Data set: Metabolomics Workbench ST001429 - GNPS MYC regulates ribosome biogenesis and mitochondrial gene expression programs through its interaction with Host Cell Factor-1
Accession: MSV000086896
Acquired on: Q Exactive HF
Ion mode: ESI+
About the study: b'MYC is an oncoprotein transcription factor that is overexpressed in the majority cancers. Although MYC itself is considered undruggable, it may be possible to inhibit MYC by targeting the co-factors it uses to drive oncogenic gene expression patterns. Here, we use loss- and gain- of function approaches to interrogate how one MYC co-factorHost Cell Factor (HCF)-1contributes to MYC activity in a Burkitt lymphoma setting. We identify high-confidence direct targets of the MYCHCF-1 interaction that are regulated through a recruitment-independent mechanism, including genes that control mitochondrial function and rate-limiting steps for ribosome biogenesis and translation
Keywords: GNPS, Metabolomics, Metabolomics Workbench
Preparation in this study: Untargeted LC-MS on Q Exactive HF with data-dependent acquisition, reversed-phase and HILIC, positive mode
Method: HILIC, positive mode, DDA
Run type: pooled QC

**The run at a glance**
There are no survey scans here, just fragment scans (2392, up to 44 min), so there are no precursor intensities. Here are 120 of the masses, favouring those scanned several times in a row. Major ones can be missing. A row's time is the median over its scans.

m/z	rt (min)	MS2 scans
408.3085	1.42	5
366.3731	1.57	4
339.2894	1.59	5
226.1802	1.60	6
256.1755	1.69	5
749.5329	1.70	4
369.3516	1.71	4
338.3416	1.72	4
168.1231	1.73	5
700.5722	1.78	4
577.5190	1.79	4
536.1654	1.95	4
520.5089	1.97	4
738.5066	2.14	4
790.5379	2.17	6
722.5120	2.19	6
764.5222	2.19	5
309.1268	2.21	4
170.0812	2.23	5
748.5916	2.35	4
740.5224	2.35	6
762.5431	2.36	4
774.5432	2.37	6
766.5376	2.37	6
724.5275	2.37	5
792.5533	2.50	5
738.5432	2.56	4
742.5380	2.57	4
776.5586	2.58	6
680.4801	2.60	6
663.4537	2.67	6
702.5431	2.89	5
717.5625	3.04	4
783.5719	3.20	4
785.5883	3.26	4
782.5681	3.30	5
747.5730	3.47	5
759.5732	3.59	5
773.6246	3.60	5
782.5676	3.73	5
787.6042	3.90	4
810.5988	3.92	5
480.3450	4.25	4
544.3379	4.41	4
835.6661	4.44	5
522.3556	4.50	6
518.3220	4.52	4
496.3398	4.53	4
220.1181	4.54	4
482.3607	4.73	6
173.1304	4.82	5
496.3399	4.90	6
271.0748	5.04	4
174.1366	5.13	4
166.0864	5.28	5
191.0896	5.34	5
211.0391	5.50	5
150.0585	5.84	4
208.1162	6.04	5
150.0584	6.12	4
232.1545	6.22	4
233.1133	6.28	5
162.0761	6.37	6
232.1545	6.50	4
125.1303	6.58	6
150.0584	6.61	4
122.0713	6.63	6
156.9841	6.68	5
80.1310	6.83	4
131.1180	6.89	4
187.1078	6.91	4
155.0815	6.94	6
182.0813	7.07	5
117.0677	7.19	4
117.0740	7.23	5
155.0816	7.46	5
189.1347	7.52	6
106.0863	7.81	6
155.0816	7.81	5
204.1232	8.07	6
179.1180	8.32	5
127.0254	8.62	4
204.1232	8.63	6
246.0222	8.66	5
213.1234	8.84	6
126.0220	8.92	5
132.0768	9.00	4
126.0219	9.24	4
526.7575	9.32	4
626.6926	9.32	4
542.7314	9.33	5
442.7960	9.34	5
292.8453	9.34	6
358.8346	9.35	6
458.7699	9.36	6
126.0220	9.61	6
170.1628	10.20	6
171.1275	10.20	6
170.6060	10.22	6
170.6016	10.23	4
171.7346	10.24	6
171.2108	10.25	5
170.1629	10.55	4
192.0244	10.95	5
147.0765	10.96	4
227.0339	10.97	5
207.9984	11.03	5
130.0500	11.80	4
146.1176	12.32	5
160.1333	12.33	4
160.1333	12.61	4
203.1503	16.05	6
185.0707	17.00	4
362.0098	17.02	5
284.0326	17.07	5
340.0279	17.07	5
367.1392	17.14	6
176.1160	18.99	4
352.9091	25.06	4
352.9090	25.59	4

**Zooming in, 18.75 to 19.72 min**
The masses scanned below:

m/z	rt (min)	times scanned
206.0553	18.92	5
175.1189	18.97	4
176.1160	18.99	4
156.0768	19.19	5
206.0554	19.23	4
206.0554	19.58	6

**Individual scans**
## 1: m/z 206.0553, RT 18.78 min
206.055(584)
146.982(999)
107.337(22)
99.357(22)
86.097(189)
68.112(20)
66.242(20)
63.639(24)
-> Tentatively Phosphocholine, C[N+](C)(C)CCOP(=O)([O-])O (C5H14NO4P, [M+Na]+). Confidence 0.57. Class: Organic phosphoric acids and derivatives.
Possible structures for C5H14NO4P [M+Na]+ (probability):
  Phosphocholine, C[N+](C)(C)CCOP(=O)([O-])O: 0.57
  not listed: 0.43

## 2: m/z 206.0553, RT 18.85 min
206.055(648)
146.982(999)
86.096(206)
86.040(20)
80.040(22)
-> Tentatively Phosphocholine, C[N+](C)(C)CCOP(=O)([O-])O (C5H14NO4P, [M+Na]+). Confidence 0.68. Class: Organic phosphonic acids and derivatives.
Possible structures for C5H14NO4P [M+Na]+ (probability):
  Phosphocholine, C[N+](C)(C)CCOP(=O)([O-])O: 0.68
  not listed: 0.32

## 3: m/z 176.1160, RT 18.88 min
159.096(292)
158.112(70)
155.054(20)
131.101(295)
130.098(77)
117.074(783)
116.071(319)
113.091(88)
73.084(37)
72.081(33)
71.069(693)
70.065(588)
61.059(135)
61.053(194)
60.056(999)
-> By mass alone: 130.098 C5H12N3O+, 116.071 C5H10NO2+, 70.065 C4H8N+.

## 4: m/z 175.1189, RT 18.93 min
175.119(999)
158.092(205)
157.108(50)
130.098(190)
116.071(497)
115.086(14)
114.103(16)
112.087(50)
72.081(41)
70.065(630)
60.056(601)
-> [M+H]+, C6H14N4O2, N=C(N)NCCCC(N)C(=O)O, Arginine [level 2] A positional isomer or stereoisomer could give the same spectrum.

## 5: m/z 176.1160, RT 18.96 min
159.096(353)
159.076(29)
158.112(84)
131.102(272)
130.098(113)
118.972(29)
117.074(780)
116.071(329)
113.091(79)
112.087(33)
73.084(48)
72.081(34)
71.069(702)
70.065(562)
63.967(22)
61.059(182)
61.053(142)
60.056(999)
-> By mass alone: 130.098 C5H12N3O+, 116.071 C5H10NO2+, 70.065 C4H8N+.

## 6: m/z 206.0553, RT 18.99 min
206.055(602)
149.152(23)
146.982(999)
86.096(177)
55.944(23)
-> Tentatively Phosphocholine, C[N+](C)(C)CCOP(=O)([O-])O (C5H14NO4P, [M+Na]+). Confidence 0.68. Class: Organic phosphonic acids and derivatives.
Possible structures for C5H14NO4P [M+Na]+ (probability):
  Phosphocholine, C[N+](C)(C)CCOP(=O)([O-])O: 0.68
  not listed: 0.32

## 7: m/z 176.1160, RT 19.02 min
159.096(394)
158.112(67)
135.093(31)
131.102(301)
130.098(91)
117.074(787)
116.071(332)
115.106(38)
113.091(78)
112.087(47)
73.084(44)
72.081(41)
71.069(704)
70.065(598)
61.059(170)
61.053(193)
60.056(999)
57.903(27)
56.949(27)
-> By mass alone: 130.098 C5H12N3O+, 116.071 C5H10NO2+, 70.065 C4H8N+.

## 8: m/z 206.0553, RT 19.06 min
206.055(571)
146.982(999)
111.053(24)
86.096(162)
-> Likely Phosphocholine, C[N+](C)(C)CCOP(=O)([O-])O (C5H14NO4P, [M+Na]+). Confidence 0.77. Class: Organic phosphonic acids and derivatives.
Possible structures for C5H14NO4P [M+Na]+ (probability):
  Phosphocholine, C[N+](C)(C)CCOP(=O)([O-])O: 0.77
  [(1R)-1-hydroxy-2-(trimethylamino)ethyl]phosphonate, C[N+](C)(C)CC(O)P(=O)([O-])O: 0.03
  not listed: 0.20

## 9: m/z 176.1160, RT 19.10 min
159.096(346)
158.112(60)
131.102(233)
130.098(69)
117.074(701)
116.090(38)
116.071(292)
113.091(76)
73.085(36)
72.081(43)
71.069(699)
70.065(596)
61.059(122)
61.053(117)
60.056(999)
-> By mass alone: 116.071 C5H10NO2+, 70.065 C4H8N+.

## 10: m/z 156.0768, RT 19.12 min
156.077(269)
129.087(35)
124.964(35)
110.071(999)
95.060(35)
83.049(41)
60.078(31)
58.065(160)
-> Likely histidine, NC(Cc1c[nH]cn1)C(=O)O (C6H9N3O2, [M+H]+). Confidence 0.90. Class: Carboxylic acids and derivatives.
Possible structures for C6H9N3O2 [M+H]+ (probability):
  histidine, NC(Cc1c[nH]cn1)C(=O)O: 0.90
  not listed: 0.10

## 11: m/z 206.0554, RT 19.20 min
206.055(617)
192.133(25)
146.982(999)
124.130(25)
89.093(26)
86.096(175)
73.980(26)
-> Tentatively Phosphocholine, C[N+](C)(C)CCOP(=O)([O-])O (C5H14NO4P, [M+Na]+). Confidence 0.62. Class: Organic phosphonic acids and derivatives.
Possible structures for C5H14NO4P [M+Na]+ (probability):
  Phosphocholine, C[N+](C)(C)CCOP(=O)([O-])O: 0.62
  not listed: 0.38

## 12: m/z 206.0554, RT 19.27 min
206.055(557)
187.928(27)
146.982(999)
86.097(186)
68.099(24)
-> Tentatively Phosphocholine, C[N+](C)(C)CCOP(=O)([O-])O (C5H14NO4P, [M+Na]+). Confidence 0.68. Class: Organic phosphonic acids and derivatives.
Possible structures for C5H14NO4P [M+Na]+ (probability):
  Phosphocholine, C[N+](C)(C)CCOP(=O)([O-])O: 0.68
  not listed: 0.32

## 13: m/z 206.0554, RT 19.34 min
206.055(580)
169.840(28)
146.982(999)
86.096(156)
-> Tentatively Phosphocholine, C[N+](C)(C)CCOP(=O)([O-])O (C5H14NO4P, [M+Na]+). Confidence 0.68. Class: Organic phosphonic acids and derivatives.
Possible structures for C5H14NO4P [M+Na]+ (probability):
  Phosphocholine, C[N+](C)(C)CCOP(=O)([O-])O: 0.68
  not listed: 0.32

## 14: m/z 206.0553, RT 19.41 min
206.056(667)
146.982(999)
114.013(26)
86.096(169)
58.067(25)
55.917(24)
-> Tentatively Phosphocholine, C[N+](C)(C)CCOP(=O)([O-])O (C5H14NO4P, [M+Na]+). Confidence 0.68. Class: Organic phosphonic acids and derivatives.
Possible structures for C5H14NO4P [M+Na]+ (probability):
  Phosphocholine, C[N+](C)(C)CCOP(=O)([O-])O: 0.68
  2-[ethyl(methyl)amino]ethyl dihydrogen phosphate, CCN(C)CCOP(=O)(O)O: 0.04
  not listed: 0.28

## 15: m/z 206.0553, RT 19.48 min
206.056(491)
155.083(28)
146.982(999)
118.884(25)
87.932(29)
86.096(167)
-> Tentatively Phosphocholine, C[N+](C)(C)CCOP(=O)([O-])O (C5H14NO4P, [M+Na]+). Confidence 0.68.
Possible structures for C5H14NO4P [M+Na]+ (probability):
  Phosphocholine, C[N+](C)(C)CCOP(=O)([O-])O: 0.68
  not listed: 0.32

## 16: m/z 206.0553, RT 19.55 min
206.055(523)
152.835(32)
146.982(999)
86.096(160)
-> Tentatively Phosphocholine, C[N+](C)(C)CCOP(=O)([O-])O (C5H14NO4P, [M+Na]+). Confidence 0.68. Class: Organic phosphonic acids and derivatives.
Possible structures for C5H14NO4P [M+Na]+ (probability):
  Phosphocholine, C[N+](C)(C)CCOP(=O)([O-])O: 0.68
  [(1R)-1-hydroxy-2-(trimethylamino)ethyl]phosphonate, C[N+](C)(C)CC(O)P(=O)([O-])O: 0.03
  not listed: 0.29

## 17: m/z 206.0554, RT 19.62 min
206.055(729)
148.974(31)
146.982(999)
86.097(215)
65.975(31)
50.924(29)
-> Tentatively Phosphocholine, C[N+](C)(C)CCOP(=O)([O-])O (C5H14NO4P, [M+Na]+). Confidence 0.68. Class: Organic phosphonic acids and derivatives.
Possible structures for C5H14NO4P [M+Na]+ (probability):
  Phosphocholine, C[N+](C)(C)CCOP(=O)([O-])O: 0.68
  [(1R)-1-hydroxy-2-(trimethylamino)ethyl]phosphonate, C[N+](C)(C)CC(O)P(=O)([O-])O: 0.03
  not listed: 0.29

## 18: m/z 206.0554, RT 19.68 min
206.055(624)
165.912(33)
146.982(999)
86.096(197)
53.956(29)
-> Tentatively Phosphocholine, C[N+](C)(C)CCOP(=O)([O-])O (C5H14NO4P, [M+Na]+). Confidence 0.68. Class: Organic phosphonic acids and derivatives.
Possible structures for C5H14NO4P [M+Na]+ (probability):
  Phosphocholine, C[N+](C)(C)CCOP(=O)([O-])O: 0.68
  [(1R)-1-hydroxy-2-(trimethylamino)ethyl]phosphonate, C[N+](C)(C)CC(O)P(=O)([O-])O: 0.03
  not listed: 0.29

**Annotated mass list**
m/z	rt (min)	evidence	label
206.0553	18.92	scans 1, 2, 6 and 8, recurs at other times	likely Phosphocholine, C5H14NO4P [M+Na]+ (perhaps background, or a peak's tail)
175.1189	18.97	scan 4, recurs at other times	putatively Arginine, C6H14N4O2 [M+H]+ (perhaps background, or a peak's tail)
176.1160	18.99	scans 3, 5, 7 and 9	unknown
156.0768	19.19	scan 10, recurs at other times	likely histidine, C6H9N3O2 [M+H]+ (perhaps background, or a peak's tail)
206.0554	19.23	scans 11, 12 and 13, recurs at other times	tentatively Phosphocholine, C5H14NO4P [M+Na]+ (perhaps background, or a peak's tail)
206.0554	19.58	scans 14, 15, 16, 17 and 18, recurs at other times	tentatively Phosphocholine, C5H14NO4P [M+Na]+ (perhaps background, or a peak's tail)